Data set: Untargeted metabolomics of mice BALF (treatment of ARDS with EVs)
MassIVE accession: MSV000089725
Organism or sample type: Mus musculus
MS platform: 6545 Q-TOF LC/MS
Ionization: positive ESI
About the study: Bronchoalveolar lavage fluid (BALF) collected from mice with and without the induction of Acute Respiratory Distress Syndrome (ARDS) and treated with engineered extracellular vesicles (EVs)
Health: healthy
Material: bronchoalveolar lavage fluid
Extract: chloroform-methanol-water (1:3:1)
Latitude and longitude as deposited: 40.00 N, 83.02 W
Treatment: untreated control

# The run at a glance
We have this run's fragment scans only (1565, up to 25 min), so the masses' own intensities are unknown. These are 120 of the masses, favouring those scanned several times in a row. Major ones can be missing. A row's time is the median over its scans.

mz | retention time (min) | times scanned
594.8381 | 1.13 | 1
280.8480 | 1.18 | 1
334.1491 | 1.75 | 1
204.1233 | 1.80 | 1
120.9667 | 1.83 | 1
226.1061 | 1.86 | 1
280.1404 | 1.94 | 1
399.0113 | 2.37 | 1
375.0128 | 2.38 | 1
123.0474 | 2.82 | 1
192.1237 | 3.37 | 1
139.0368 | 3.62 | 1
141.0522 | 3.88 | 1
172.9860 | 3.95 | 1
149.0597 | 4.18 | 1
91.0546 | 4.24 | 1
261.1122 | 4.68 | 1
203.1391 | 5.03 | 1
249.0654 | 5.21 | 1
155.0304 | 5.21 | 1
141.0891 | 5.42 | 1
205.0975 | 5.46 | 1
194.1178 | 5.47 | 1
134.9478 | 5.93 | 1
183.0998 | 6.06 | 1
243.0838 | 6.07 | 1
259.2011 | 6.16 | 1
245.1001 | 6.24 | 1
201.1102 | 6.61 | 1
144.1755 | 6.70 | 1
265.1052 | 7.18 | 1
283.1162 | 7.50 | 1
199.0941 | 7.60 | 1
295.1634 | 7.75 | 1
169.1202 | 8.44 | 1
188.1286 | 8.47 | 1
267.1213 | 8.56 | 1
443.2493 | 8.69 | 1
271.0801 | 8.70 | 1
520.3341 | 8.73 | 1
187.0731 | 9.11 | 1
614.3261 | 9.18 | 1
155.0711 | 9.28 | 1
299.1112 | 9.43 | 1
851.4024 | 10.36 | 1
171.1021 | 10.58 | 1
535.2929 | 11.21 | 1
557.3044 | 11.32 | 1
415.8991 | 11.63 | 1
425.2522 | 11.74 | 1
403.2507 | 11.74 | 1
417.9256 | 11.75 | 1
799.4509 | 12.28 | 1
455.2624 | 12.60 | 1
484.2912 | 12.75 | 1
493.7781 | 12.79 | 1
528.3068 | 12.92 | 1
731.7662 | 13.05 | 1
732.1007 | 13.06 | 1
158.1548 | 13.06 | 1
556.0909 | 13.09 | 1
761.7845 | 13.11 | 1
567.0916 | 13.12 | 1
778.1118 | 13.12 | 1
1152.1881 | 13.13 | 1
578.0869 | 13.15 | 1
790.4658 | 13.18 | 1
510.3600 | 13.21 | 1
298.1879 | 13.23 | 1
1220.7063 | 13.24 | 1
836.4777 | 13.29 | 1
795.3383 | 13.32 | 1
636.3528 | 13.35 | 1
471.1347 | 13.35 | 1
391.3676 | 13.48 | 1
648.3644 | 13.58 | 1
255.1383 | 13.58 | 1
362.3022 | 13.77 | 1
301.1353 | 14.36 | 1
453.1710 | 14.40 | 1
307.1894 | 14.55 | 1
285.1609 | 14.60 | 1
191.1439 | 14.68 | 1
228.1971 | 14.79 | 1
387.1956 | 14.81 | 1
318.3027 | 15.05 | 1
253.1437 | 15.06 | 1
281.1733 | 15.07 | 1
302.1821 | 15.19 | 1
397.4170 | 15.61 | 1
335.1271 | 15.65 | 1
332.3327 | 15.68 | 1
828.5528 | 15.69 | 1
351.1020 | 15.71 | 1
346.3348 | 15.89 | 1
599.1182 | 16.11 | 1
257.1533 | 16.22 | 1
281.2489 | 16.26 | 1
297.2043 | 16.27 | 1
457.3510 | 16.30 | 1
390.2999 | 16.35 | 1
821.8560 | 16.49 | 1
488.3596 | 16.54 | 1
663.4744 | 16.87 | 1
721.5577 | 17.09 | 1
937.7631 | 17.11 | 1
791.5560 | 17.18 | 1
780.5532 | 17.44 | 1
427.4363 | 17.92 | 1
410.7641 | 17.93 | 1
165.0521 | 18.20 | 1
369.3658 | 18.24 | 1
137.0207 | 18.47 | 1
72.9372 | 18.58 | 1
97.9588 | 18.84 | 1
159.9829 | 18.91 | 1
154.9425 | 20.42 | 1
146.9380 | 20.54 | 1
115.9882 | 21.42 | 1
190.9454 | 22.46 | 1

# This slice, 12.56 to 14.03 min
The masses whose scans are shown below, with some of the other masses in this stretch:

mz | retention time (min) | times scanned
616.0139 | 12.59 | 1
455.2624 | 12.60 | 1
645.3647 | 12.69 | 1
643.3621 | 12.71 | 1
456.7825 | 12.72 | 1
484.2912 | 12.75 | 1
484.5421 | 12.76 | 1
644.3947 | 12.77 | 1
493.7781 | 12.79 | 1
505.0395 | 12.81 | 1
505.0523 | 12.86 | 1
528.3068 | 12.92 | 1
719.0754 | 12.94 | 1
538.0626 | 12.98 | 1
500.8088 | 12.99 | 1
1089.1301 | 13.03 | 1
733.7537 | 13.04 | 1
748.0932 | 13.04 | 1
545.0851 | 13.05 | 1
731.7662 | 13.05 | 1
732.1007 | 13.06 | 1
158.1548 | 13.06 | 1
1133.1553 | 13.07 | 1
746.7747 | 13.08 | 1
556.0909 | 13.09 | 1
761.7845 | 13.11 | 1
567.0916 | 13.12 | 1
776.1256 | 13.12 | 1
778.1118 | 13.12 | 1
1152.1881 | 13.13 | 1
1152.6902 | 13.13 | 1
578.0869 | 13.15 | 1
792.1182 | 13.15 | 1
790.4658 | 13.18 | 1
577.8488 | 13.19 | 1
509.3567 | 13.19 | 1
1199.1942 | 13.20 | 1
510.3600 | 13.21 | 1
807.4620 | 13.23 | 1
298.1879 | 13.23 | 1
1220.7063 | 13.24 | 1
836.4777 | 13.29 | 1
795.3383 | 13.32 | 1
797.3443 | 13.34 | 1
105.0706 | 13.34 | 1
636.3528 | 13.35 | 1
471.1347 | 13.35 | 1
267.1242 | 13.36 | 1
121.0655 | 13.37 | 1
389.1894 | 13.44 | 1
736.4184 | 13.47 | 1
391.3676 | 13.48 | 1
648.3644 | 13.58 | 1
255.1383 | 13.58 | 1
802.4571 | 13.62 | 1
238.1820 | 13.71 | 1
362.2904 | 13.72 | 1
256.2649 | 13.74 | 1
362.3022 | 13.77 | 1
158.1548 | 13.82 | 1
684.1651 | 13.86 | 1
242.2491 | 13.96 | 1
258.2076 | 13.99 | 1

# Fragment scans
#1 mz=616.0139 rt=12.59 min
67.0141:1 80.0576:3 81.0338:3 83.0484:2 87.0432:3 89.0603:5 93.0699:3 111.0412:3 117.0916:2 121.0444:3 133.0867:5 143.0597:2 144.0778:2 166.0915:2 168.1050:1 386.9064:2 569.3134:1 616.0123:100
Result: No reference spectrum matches. No formula scored well.

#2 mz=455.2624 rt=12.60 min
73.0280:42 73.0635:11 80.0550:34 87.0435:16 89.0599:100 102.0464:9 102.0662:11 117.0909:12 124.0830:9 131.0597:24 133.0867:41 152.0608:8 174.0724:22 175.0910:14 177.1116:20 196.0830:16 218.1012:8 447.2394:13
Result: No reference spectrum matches. No formula scored well.

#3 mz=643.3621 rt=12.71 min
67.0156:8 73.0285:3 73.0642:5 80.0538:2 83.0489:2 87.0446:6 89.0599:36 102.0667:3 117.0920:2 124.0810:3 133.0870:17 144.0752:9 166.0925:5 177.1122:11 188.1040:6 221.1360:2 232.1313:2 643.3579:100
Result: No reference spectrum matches. No formula scored well.

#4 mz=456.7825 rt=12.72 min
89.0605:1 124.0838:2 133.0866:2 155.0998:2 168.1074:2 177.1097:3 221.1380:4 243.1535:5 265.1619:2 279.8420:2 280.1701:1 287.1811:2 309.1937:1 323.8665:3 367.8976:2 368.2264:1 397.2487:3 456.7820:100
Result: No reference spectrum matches. No formula scored well.

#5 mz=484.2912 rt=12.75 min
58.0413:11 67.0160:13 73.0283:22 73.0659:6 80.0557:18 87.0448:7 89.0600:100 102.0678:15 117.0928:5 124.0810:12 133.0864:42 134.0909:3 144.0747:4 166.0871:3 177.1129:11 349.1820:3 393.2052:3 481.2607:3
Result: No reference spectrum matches. No formula scored well.

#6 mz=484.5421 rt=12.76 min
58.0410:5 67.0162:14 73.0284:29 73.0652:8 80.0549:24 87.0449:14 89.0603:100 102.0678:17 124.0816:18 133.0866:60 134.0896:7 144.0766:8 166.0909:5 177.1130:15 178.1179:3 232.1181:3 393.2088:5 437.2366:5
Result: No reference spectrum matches. No formula scored well.

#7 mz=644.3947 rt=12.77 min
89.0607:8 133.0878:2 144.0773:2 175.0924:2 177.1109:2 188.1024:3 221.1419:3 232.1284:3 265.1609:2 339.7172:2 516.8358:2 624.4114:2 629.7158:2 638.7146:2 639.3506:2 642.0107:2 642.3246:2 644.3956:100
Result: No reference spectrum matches. No formula scored well.

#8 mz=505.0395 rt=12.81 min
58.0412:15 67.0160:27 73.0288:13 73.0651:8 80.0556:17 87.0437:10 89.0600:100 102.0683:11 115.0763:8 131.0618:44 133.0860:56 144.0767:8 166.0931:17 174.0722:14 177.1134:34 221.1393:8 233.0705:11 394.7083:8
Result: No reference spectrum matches. No formula scored well.

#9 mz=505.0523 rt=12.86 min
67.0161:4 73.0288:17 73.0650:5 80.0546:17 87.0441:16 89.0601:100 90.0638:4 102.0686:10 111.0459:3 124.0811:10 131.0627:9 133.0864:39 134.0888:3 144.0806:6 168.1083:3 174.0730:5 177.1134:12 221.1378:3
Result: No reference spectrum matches. No formula scored well.

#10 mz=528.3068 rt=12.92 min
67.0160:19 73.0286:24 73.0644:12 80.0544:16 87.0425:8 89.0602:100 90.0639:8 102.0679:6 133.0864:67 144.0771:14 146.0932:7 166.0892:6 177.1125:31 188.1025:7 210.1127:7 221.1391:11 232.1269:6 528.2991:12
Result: Best ion formula, uncertain: C27H47NO7P+. This spectrum alone may not be enough to confirm it.
Peaks: 73.0286 C3H5O2+ | 73.0644 C4H9O+ | 210.1127 C11H16NO3+

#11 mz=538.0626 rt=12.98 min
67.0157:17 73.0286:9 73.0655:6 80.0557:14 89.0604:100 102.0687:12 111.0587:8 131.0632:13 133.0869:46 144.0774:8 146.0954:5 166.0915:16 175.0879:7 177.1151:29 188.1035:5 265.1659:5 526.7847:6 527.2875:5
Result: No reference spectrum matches. No formula scored well.

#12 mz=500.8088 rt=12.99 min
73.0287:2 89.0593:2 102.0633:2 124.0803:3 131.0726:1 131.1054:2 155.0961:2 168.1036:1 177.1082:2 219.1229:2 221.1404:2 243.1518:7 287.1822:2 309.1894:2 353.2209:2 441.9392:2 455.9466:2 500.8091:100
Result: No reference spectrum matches. No formula scored well.

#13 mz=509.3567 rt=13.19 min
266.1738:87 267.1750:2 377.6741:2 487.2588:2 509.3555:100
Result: Best ion formula, uncertain: C26H50N2NaO6+. This ion alone may not settle the call.

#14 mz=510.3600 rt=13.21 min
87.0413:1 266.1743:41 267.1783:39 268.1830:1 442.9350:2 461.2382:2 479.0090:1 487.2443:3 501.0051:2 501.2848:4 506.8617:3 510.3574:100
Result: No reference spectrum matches. Ranked ion formulas (unconfirmed): C29H52NO4S+ 0.10.

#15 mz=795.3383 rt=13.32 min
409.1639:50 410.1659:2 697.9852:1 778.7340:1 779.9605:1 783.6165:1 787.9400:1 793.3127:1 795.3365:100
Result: C44H52NaO12+; most likely C22H26O6 as [2M+Na]+. No structure assigned. This ion alone may not settle the call.

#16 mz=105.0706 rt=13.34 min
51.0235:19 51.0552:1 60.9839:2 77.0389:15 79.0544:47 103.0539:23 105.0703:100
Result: Ion formula C8H9+; adduct and structure open.
Peaks: 51.0235 C4H3+ (C4H6 lost) | 77.0389 C6H5+ (C2H4 lost) | 79.0544 C6H7+ (C2H2 lost) | 105.0703 precursor

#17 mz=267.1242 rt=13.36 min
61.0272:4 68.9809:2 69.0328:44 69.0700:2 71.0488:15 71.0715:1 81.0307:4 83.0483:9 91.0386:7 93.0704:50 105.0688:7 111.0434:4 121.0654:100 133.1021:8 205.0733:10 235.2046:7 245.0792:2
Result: Ion formula C14H19O5+; adduct and structure open.
Peaks: 69.0328 C4H5O+ | 71.0488 C4H7O+ | 83.0483 C5H7O+ | 91.0386 C3H7O3+ | 93.0704 C7H9+ | 111.0434 C6H7O2+ | 121.0654 C8H9O+ | 133.1021 C10H13+
Possible structures for C14H20O6 [M+H-H2O]+ (probability): Cc1ccc(C2OC(CO)C(O)C(C(O)CO)O2)cc1: 0.06 | Cc1ccc(C2OCC(O)C(C(O)C(O)CO)O2)cc1: 0.06 | not listed: 0.88

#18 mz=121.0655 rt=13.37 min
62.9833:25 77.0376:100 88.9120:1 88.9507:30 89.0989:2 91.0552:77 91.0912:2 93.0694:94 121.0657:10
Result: Ion formula C8H9O+; adduct and structure open. Likely class: Benzene and substituted derivatives.
Peaks: 77.0376 C6H5+ (C2H4O lost) | 91.0552 C7H7+ (CH2O lost) | 93.0694 C7H9+ (CO lost) | 121.0657 precursor

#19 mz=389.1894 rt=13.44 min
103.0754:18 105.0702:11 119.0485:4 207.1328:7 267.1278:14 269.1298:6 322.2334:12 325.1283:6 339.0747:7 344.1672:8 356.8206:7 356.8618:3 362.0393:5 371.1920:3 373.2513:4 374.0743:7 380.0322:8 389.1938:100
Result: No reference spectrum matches. No formula scored well. Precursor loses CH3NO to 344.1672.

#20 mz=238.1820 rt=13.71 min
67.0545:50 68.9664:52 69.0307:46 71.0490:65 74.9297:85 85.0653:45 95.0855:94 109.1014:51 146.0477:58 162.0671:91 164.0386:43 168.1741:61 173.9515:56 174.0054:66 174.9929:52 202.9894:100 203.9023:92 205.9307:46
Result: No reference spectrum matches. No formula scored well.

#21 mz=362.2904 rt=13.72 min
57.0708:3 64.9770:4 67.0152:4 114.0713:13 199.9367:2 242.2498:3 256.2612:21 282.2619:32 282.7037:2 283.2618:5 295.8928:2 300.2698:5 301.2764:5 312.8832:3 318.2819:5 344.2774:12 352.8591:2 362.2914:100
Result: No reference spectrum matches. No formula scored well. Precursor loses H2O to 344.2774.

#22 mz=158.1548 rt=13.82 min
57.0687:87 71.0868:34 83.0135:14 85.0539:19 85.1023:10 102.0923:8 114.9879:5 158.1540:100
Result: Ion formula C9H20NO+; adduct and structure open. A better scan would help confirm this.

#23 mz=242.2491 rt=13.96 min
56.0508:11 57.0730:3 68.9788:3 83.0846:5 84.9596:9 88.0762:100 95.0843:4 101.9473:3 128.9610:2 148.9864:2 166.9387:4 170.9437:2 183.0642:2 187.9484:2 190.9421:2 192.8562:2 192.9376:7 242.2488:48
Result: C15H32NO+; most likely C15H31NO as [M+H]+. No structure assigned. A better scan would help confirm this.
Peaks: 56.0508 C3H6N+ | 83.0846 C6H11+ | 88.0762 C4H10NO+ | 242.2488 precursor
Possible structures for C15H31NO [M+H]+ (probability): N-(9-methyldecyl)butanamide, CCCC(=O)NCCCCCCCCC(C)C: 0.05 | Pentadecanamide, CCCCCCCCCCCCCCC(N)=O: 0.05 | not listed: 0.90

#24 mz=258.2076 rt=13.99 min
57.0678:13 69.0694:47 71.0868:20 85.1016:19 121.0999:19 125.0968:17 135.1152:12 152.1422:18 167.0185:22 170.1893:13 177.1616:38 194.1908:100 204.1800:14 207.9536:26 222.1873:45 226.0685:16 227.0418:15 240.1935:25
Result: Ion formula C14H28NO3+; adduct and structure open.

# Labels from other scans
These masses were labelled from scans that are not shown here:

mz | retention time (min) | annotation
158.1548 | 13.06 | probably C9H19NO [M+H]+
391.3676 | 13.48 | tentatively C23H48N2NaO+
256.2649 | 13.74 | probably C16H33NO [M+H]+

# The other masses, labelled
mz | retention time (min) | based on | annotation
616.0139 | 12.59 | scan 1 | unknown
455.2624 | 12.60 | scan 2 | unknown
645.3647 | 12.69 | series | probably a PEG-type polymer or detergent, one of a series with steps of C2H4O
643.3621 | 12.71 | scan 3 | unknown
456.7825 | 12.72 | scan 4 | unknown
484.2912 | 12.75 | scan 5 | unknown
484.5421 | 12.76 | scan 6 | unknown
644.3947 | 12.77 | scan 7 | unknown
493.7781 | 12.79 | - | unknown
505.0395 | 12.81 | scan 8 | unknown
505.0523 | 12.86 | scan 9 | unknown
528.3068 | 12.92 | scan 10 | tentatively C27H47NO7P+
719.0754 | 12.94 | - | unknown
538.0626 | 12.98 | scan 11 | unknown
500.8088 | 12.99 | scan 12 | unknown
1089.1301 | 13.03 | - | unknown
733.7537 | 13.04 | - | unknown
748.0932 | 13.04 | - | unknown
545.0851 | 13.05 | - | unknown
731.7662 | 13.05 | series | probably a PEG-type polymer or detergent, one of a series with steps of C2H4O
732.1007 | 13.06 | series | probably a PEG-type polymer or detergent, one of a series with steps of C2H4O
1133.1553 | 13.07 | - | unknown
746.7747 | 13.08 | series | probably a PEG-type polymer or detergent, one of a series with steps of C2H4O
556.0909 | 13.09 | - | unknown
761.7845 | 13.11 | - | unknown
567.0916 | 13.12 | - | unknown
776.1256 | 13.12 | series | probably a PEG-type polymer or detergent, one of a series with steps of C2H4O
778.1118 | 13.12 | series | probably a PEG-type polymer or detergent, one of a series with steps of C2H4O
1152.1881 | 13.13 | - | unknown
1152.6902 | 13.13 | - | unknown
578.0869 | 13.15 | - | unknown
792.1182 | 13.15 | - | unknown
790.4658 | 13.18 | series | probably a PEG-type polymer or detergent, one of a series with steps of C2H4O
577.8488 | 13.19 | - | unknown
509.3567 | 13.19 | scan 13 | tentatively C26H50N2NaO6+
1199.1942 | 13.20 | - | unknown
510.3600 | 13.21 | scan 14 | unknown
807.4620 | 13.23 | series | probably a PEG-type polymer or detergent, one of a series with steps of C2H4O
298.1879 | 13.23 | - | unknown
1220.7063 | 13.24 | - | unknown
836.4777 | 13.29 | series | probably a PEG-type polymer or detergent, one of a series with steps of C2H4O
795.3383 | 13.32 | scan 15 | probably C22H26O6 [2M+Na]+
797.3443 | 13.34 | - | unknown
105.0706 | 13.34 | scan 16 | C8H9+
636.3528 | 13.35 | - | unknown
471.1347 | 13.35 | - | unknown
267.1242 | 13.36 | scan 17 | C14H19O5+
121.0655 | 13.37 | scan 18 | C8H9O+
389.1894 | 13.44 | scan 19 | unknown
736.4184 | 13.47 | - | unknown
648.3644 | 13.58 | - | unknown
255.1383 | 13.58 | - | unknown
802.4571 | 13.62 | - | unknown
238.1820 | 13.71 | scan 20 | unknown
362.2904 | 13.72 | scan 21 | unknown
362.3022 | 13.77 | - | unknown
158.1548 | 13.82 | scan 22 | probably C9H20NO+
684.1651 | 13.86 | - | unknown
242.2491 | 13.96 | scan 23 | probably C15H31NO [M+H]+
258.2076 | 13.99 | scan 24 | probably C14H28NO3+